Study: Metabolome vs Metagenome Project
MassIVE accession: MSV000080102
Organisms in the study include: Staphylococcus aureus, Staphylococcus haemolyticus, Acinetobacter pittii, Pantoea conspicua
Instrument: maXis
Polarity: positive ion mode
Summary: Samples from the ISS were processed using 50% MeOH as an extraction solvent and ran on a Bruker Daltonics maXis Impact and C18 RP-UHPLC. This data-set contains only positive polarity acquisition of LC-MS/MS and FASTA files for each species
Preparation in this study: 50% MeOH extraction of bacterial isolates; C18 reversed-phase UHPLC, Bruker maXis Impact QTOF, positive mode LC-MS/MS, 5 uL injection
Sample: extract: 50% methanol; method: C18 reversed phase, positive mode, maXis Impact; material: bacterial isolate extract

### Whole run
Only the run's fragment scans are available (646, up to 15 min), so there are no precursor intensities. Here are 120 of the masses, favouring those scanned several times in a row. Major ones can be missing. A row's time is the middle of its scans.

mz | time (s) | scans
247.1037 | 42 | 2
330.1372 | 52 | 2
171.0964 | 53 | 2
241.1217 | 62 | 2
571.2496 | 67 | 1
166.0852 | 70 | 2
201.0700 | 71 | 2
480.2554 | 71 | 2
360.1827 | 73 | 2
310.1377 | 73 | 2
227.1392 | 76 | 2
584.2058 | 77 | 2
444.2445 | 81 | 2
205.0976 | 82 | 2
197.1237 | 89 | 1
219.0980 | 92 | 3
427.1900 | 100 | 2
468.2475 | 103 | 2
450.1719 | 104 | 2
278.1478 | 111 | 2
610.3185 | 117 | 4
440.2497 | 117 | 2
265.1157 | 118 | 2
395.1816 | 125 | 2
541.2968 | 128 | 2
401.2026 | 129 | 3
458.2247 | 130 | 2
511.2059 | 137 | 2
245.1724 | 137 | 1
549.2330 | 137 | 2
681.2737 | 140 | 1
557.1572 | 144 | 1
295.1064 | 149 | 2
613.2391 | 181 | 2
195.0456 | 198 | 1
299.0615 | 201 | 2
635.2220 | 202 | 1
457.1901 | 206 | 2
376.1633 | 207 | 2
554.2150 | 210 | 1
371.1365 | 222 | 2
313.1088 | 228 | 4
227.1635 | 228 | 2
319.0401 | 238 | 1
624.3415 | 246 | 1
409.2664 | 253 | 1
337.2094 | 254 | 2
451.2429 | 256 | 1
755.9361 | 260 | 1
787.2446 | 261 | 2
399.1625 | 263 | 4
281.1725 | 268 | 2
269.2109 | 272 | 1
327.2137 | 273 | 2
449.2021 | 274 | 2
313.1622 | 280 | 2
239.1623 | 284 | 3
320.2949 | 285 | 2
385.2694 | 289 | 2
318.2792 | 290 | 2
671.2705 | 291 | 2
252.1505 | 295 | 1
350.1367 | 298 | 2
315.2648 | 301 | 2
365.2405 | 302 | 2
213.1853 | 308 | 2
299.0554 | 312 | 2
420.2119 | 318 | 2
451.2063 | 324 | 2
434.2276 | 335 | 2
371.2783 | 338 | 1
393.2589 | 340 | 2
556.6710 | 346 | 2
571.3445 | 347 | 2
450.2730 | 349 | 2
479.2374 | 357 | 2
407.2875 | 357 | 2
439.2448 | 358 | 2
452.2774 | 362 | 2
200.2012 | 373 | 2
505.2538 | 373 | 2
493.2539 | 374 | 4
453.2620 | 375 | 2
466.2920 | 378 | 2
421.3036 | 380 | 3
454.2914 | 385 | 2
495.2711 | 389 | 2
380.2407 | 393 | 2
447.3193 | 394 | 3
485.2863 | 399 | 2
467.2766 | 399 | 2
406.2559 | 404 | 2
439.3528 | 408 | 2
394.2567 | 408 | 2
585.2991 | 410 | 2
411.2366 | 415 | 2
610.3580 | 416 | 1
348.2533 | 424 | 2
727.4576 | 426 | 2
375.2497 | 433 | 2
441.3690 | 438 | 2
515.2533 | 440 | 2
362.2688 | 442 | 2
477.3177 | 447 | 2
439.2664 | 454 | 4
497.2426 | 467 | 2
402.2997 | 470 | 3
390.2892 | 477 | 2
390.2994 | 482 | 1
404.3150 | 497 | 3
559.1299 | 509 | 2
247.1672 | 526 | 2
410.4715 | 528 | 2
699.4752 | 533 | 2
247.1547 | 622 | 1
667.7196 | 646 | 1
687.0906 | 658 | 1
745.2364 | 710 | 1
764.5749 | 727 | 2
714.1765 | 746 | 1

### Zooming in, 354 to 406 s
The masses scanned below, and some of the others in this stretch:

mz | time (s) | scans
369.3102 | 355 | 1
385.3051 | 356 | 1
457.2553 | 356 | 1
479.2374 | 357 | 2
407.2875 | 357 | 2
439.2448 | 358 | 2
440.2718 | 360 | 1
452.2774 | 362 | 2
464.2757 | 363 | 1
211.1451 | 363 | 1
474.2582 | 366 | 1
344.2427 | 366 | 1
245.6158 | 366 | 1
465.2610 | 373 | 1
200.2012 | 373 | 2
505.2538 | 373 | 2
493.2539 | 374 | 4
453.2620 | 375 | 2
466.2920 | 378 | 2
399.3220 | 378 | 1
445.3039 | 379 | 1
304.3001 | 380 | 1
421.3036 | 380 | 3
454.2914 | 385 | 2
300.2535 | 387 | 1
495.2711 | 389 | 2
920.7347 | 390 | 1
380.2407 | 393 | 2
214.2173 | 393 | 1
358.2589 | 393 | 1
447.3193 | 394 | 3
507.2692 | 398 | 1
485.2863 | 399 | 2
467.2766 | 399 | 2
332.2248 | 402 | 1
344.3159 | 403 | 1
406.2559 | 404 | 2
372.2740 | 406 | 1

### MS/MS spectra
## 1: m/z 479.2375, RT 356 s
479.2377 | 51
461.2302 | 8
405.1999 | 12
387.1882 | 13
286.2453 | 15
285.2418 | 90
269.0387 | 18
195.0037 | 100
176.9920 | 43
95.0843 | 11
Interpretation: Probably LPG 14:0, C20H41O9P, as [M+Na]+. Estimated probability 0.87.
Peaks:
  479.2377 C20H41NaO9P+ (precursor)
  405.1999 C17H35NaO7P+ loss of C3H6O2
  387.1882 C17H33NaO6P+ loss of C3H8O3
  285.2418 C17H33O3+
  269.0387 C6H15NaO8P+
  195.0037 C3H9NaO6P+
  176.9920 C3H7NaO5P+

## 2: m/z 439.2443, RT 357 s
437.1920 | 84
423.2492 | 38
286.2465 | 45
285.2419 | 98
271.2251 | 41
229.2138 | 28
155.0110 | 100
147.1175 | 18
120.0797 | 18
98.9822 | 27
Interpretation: Fragments with one fitting formula: 147.1175 C11H15+. Formula: undetermined. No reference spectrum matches.

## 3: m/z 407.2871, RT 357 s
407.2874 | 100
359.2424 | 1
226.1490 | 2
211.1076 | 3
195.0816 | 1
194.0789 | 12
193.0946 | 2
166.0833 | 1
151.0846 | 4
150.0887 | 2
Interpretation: Likely formula C21H40N2O4 ([M+Na]+, ion C21H40N2NaO4+). This scan alone may not settle the call. Estimated probability 0.83.
Peaks:
  407.2874 C21H40N2NaO4+ (precursor)
  211.1076 C10H15N2O3+
  194.0789 C8H13NNaO3+
  193.0946 C8H14N2NaO2+
  166.0833 C7H13NNaO2+
  151.0846 C6H12N2NaO+
  150.0887 C7H13NNaO+

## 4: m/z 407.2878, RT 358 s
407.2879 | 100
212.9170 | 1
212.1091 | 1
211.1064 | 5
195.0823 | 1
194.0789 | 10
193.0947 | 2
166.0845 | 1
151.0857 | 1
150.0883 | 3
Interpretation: Likely formula C21H40N2O4 ([M+Na]+, ion C21H40N2NaO4+). Estimated probability 0.88.
Peaks:
  407.2879 C21H40N2NaO4+ (precursor)
  194.0789 C8H13NNaO3+
  193.0947 C8H14N2NaO2+
  166.0845 C7H13NNaO2+
  151.0857 C8H11N2O+
  150.0883 C7H13NNaO+

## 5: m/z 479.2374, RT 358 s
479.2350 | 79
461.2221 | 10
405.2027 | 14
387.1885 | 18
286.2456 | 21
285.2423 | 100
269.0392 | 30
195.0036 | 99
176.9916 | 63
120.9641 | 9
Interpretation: Probably LPG 14:0, C20H41O9P, as [M+Na]+. Estimated probability 0.86.
Peaks:
  479.2350 C20H41NaO9P+ (precursor)
  387.1885 C17H33NaO6P+ loss of C3H8O3
  285.2423 C17H33O3+
  269.0392 C6H15NaO8P+
  195.0036 C3H9NaO6P+
  176.9916 C3H7NaO5P+

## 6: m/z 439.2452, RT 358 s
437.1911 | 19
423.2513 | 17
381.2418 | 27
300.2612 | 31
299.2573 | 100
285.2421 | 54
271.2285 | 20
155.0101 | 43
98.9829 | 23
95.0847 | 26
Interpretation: Tentative composition C20H40O8P+. Estimated probability 0.58.
Peaks:
  381.2418 C18H38O6P+ loss of C2H2O2
  299.2573 C18H35O3+
  285.2421 C17H33O3+
  155.0101 C3H8O5P+
  95.0847 C7H11+

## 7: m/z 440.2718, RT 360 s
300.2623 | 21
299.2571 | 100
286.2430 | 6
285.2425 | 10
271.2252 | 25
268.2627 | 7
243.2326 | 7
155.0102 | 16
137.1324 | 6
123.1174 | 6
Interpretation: Fragments with one fitting formula: 137.1324 C10H17+, 123.1174 C9H15+. Formula: undetermined. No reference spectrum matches.

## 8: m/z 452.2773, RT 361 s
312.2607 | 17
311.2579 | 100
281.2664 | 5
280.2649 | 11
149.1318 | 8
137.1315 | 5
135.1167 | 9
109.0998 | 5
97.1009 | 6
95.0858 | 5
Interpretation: Level 3: LPE 16:1 | C21H42NO7P | [M+H]+.
Peaks:
  311.2579 C19H35O3+
  149.1318 C11H17+
  137.1315 C10H17+
  135.1167 C10H15+
  97.1009 C7H13+
  95.0858 C7H11+

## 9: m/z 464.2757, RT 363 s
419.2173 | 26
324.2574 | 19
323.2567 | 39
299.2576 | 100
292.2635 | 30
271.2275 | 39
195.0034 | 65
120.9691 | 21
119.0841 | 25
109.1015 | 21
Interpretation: LPE 17:2, C22H42NO7P, [M+H]+; lysophosphatidylethanolamine by its class-specific fragments.
Peaks:
  419.2173 C20H36O7P+ loss of C2H7N
  323.2567 C20H35O3+
  299.2576 C18H35O3+
  292.2635 C19H34NO+
  271.2275 C16H31O3+
  120.9691 C2H2O4P+
  109.1015 C8H13+

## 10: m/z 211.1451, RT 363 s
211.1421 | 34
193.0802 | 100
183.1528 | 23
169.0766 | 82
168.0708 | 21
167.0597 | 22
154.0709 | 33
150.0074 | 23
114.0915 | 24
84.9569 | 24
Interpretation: Tentative composition C11H19N2O2+. This spectrum alone may not be enough to confirm it. Some main peaks are unassigned, so the spectrum may be mixed.

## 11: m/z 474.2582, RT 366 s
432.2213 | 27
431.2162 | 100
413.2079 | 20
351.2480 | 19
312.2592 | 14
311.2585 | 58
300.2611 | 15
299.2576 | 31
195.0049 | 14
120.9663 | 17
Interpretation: Appears at about the same time as scan 8, and the two masses fit one molecule, C21H42NO7P, as [M+H]+ there and [M+Na]+ here. Probably LPE 16:1, C21H42NO7P, as [M+Na]+. Estimated probability 0.75.
Peaks:
  431.2162 C19H37NaO7P+ loss of C2H5N
  413.2079 C19H35NaO6P+ loss of C2H7NO
  351.2480 C19H36NaO4+
  311.2585 C19H35O3+
  299.2576 C18H35O3+

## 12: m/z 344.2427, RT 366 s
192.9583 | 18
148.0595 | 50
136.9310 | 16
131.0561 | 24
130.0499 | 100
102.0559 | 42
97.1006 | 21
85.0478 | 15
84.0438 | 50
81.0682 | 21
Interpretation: Likely formula C18H33NO5 ([M+H]+, ion C18H34NO5+). Estimated probability 0.80. Likely class: Carboxylic acids and derivatives.
Peaks:
  148.0595 C5H10NO4+
  130.0499 C5H8NO3+
  97.1006 C7H13+
  84.0438 C4H6NO+

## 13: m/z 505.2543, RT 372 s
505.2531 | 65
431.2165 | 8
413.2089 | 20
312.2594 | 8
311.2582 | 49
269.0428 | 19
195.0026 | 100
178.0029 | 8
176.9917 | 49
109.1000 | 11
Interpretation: Tentatively the lipid LPG 16:1 (C22H43O9P, [M+Na]+). This scan alone may not settle the call. Estimated probability 0.69.
Peaks:
  505.2531 C22H43NaO9P+ (precursor)
  413.2089 C21H34O6P+
  311.2582 C19H35O3+
  195.0026 C3H9NaO6P+
  176.9917 C3H7NaO5P+
  109.1000 C8H13+

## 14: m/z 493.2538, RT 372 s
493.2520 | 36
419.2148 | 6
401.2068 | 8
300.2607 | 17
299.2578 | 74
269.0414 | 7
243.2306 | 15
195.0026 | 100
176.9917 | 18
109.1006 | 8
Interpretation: Probably LPG 15:0, C21H43O9P, as [M+Na]+. Estimated probability 0.88.
Peaks:
  493.2520 C21H43NaO9P+ (precursor)
  419.2148 C18H37NaO7P+ loss of C3H6O2
  299.2578 C18H35O3+
  243.2306 C15H31O2+
  195.0026 C3H9NaO6P+
  176.9917 C3H7NaO5P+
  109.1006 C8H13+

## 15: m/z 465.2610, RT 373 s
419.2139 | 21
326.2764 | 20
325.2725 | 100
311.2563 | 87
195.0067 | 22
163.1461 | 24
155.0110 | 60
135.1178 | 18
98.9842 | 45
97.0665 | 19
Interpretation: Tentative composition C22H42O8P+.

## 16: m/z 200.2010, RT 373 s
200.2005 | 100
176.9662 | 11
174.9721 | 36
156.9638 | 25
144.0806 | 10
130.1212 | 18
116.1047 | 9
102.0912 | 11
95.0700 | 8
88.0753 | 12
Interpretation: Tentative composition C12H26NO+.

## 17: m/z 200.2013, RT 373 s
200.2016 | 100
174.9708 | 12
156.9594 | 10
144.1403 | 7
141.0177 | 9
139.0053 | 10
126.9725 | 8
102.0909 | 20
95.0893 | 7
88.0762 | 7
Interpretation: Tentative composition C12H26NO+.

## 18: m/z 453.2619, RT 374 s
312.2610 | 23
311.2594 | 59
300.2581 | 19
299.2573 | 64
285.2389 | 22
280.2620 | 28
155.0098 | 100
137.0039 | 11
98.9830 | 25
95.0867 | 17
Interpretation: Likely formula C21H41O8P ([M+H]+, ion C21H42O8P+). Estimated probability 0.80. Likely class: Glycerophospholipids.
Peaks:
  311.2594 C19H35O3+
  299.2573 C18H35O3+
  155.0098 C3H8O5P+
  98.9830 H4O4P+

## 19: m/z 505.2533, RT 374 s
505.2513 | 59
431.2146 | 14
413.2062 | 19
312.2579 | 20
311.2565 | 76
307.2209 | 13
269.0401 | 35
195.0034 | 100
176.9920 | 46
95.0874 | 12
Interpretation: Probably LPG 16:1, C22H43O9P, as [M+Na]+. Estimated probability 0.75.
Peaks:
  505.2513 C22H43NaO9P+ (precursor)
  431.2146 C19H37NaO7P+ loss of C3H6O2
  195.0034 C3H9NaO6P+
  176.9920 C3H7NaO5P+

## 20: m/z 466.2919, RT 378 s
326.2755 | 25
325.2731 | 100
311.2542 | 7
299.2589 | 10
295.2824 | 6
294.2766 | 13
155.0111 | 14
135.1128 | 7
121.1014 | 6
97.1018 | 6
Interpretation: Fragments are those of a lysophosphatidylethanolamine. Mass fits LPE 17:1, C22H44NO7P, as [M+H]+.
Peaks:
  325.2731 C20H37O3+
  299.2589 C18H35O3+
  155.0111 C3H8O5P+
  121.1014 C9H13+
  97.1018 C7H13+

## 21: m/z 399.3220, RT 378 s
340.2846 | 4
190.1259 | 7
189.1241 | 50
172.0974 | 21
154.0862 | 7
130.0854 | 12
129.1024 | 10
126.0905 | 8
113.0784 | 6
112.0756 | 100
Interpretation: Likely formula C22H42N2O4 ([M+H]+, ion C22H43N2O4+). Estimated probability 0.95.
Ranked candidates for C22H42N2O4 [M+H]+:
  11% CCCCCCCCCCCCCC(=O)NCCCCC(NC(C)=O)C(=O)O (in silico)
  4% CCCCCCCCCCCCCC(=O)NC(CCCCNC(C)=O)C(=O)O (in silico)
  85% other
Peaks:
  340.2846 C20H38NO3+ loss of C2H5NO
  189.1241 C8H17N2O3+
  172.0974 C8H14NO3+
  154.0862 C8H12NO2+
  130.0854 C6H12NO2+
  129.1024 C6H13N2O+
  126.0905 C7H12NO+
  112.0756 C6H10NO+

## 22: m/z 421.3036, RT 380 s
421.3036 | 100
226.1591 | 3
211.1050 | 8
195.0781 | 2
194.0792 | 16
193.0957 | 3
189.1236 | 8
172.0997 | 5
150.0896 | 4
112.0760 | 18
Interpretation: Elutes with scan 21, and together they fit one molecule, C22H42N2O4, as [M+H]+ there and [M+Na]+ here. That would make the ion C22H42N2NaO4+.
Peaks:
  421.3036 C22H42N2NaO4+ (precursor)
  226.1591 C16H20N+
  211.1050 C8H16N2NaO3+
  194.0792 C8H13NNaO3+
  193.0957 C10H13N2O2+
  172.0997 C11H12N2+•
  150.0896 C7H13NNaO+
  112.0760 C6H10NO+

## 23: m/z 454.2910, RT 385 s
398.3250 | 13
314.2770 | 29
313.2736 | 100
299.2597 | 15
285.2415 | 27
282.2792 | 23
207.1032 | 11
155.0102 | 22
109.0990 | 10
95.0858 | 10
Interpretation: LPE 16:0, C21H44NO7P, [M+H]+; lysophosphatidylethanolamine by its class-specific fragments.
Peaks:
  313.2736 C19H37O3+
  285.2415 C17H33O3+
  282.2792 C18H36NO+
  155.0102 C3H8O5P+
  95.0858 C7H11+

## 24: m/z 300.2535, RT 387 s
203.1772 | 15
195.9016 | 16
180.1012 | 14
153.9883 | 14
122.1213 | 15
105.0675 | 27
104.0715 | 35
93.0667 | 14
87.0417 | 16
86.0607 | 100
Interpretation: The ion is C17H34NO3+. Some main peaks are unassigned, so the spectrum may be mixed.

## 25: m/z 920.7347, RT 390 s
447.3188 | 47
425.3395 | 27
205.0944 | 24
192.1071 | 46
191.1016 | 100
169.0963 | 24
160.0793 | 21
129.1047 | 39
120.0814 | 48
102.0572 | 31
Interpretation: Fragments with one fitting formula: 120.0814 C8H10N+. Formula: undetermined. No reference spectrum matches.

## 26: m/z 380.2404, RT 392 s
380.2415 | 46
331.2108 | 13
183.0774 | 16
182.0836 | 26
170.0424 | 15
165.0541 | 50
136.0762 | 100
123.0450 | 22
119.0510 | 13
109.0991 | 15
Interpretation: Likely formula C19H35NO5 ([M+Na]+, ion C19H35NNaO5+). Estimated probability 0.74. Likely class: Carboxylic acids and derivatives. Another ion of the same compound would help confirm this.
Peaks:
  380.2415 C19H35NNaO5+ (precursor)
  170.0424 C5H9NNaO4+
  165.0541 C9H9O3+
  136.0762 C8H10NO+

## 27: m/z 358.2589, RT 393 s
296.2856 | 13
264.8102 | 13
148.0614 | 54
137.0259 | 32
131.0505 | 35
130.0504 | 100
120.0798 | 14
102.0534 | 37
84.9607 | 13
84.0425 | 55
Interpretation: Elutes with scan 26, and together they fit one molecule, C19H35NO5, as [M+Na]+ there and [M+H]+ here. So this ion is probably C19H36NO5+.

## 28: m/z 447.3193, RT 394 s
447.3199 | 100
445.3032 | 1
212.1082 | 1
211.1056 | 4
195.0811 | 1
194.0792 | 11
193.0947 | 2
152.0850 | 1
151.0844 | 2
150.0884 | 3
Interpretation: Likely formula C24H44N2O4 ([M+Na]+, ion C24H44N2NaO4+). Estimated probability 0.90. Likely class: Carboxylic acids and derivatives.
Peaks:
  447.3199 C24H44N2NaO4+ (precursor)
  211.1056 C8H16N2NaO3+
  194.0792 C8H13NNaO3+
  193.0947 C8H14N2NaO2+
  151.0844 C6H12N2NaO+
  150.0884 C7H13NNaO+

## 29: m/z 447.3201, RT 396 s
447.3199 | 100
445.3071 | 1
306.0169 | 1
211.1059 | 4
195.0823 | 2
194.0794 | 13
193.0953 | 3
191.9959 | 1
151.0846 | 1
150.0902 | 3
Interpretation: Likely formula C24H44N2O4 ([M+Na]+, ion C24H44N2NaO4+). Estimated probability 0.85. Likely class: Carboxylic acids and derivatives.
Peaks:
  447.3199 C24H44N2NaO4+ (precursor)
  211.1059 C8H16N2NaO3+
  194.0794 C8H13NNaO3+
  193.0953 C8H14N2NaO2+
  151.0846 C6H12N2NaO+
  150.0902 C9H12NO+

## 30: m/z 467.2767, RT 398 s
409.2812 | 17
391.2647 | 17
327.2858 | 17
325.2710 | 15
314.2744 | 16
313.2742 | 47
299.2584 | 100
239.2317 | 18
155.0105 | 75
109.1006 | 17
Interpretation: Tentatively the lipid PA 19:0 (C22H43O8P, [M+H]+). Estimated probability 0.58.
Peaks:
  313.2742 C19H37O3+
  299.2584 C18H35O3+
  155.0105 C3H8O5P+
  109.1006 C8H13+

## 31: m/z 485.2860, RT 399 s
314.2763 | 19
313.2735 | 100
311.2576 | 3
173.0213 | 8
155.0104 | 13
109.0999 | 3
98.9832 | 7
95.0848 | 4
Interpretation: Level 3: C22H45O9P | [M+H]+ | LPG 16:0 or isomer. (lysophosphatidylglycerol).
Peaks:
  313.2735 C19H37O3+
  173.0213 C3H10O6P+
  155.0104 C3H8O5P+

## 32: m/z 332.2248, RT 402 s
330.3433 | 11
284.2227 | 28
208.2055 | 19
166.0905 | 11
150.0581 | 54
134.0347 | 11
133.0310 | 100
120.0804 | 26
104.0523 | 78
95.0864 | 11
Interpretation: Formula C17H33NO3S, ion [M+H]+. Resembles Met-C12:0 (CCCCCCCCCCCC(=O)NC(CCSC)C(=O)O) but not peak for peak; possibly an isomer. The spectrum does not place double bonds or branches.
Peaks:
  284.2227 C16H30NO3+ loss of CH4S
  208.2055 C14H26N+
  150.0581 C5H12NO2S+
  133.0310 C5H9O2S+
  120.0804 C8H10N+
  104.0523 C4H10NS+
  95.0864 C7H11+

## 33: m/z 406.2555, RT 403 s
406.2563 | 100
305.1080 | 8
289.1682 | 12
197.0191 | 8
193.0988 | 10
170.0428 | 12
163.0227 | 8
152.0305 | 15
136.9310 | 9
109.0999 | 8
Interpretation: Tentative composition C21H37NNaO5+. Another ion of the same compound would help confirm this.

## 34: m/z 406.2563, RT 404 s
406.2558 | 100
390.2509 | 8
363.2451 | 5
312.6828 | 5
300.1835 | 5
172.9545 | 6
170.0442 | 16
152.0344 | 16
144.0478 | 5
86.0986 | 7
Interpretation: Tentative composition C21H37NNaO5+. Another ion of the same compound would help confirm this.

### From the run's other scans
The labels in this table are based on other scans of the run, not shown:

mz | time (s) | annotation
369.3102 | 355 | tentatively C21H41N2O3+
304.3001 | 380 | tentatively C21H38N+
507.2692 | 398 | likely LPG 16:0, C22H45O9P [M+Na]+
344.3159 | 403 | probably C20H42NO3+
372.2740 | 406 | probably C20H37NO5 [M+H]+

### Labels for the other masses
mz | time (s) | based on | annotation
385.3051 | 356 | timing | probably [M+H]+ of the molecule that gives 407.2875 (C21H40N2O4)
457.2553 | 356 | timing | probably [M+H]+ of the molecule that gives 479.2374 (likely LPG 14:0)
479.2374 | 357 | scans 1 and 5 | likely LPG 14:0, C20H41O9P [M+Na]+
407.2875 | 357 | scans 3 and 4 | probably C21H40N2O4 [M+Na]+
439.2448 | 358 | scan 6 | tentatively C20H40O8P+
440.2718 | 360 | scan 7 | not assigned
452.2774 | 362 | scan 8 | LPE 16:1, C21H42NO7P [M+H]+
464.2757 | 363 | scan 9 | LPE 17:2, C22H42NO7P [M+H]+
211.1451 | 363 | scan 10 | tentatively C11H19N2O2+ (the spectrum may be mixed)
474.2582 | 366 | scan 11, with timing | probably [M+Na]+ of the molecule that gives 452.2774 (LPE 16:1)
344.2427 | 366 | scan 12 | probably C18H33NO5 [M+H]+
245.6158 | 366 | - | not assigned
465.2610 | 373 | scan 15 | tentatively C22H42O8P+
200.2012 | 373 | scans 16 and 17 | tentatively C12H26NO+
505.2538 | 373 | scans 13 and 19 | likely LPG 16:1, C22H43O9P [M+Na]+
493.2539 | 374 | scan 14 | likely LPG 15:0, C21H43O9P [M+Na]+
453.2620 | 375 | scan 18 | probably C21H41O8P [M+H]+
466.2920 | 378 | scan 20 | LPE 17:1, C22H44NO7P [M+H]+
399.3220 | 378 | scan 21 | probably C22H42N2O4 [M+H]+
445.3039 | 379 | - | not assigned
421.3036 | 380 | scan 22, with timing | probably [M+Na]+ of the molecule that gives 399.3220 (C22H42N2O4)
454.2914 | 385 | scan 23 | LPE 16:0, C21H44NO7P [M+H]+
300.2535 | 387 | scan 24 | probably C17H34NO3+ (the spectrum may be mixed)
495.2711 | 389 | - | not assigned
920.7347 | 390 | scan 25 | not assigned
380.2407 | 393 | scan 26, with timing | probably [M+Na]+ of the molecule that gives 358.2589 (C19H35NO5)
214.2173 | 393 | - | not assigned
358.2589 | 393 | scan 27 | probably C19H35NO5 [M+H]+
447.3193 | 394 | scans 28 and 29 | probably C24H44N2O4 [M+Na]+
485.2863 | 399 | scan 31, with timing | probably [M+H]+ of the molecule that gives 507.2692 (likely LPG 16:0)
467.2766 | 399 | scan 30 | tentatively PA 19:0, C22H43O8P [M+H]+
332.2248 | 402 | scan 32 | tentatively Met-C12:0 or an isomer, C17H33NO3S [M+H]+
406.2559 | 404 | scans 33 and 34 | tentatively C21H37NNaO5+

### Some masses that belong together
- At 357 s, 2 masses probably come from one molecule, likely LPG 14:0 (C20H41O9P): 479.2374 [M+Na]+ and 457.2553 [M+H]+.
- At 357 s, 2 masses probably come from one molecule, C21H40N2O4: 407.2875 [M+Na]+ and 385.3051 [M+H]+.
- At 362 s, 2 masses probably come from one molecule, LPE 16:1 (C21H42NO7P): 452.2774 [M+H]+ and 474.2582 [M+Na]+.
- At 378 s, 2 masses probably come from one molecule, C22H42N2O4: 399.3220 [M+H]+ and 421.3036 [M+Na]+.
- At 393 s, 2 masses probably come from one molecule, C19H35NO5: 358.2589 [M+H]+ and 380.2407 [M+Na]+.
- At 398 s, 2 masses probably come from one molecule, likely LPG 16:0 (C22H45O9P): 507.2692 [M+Na]+ and 485.2863 [M+H]+.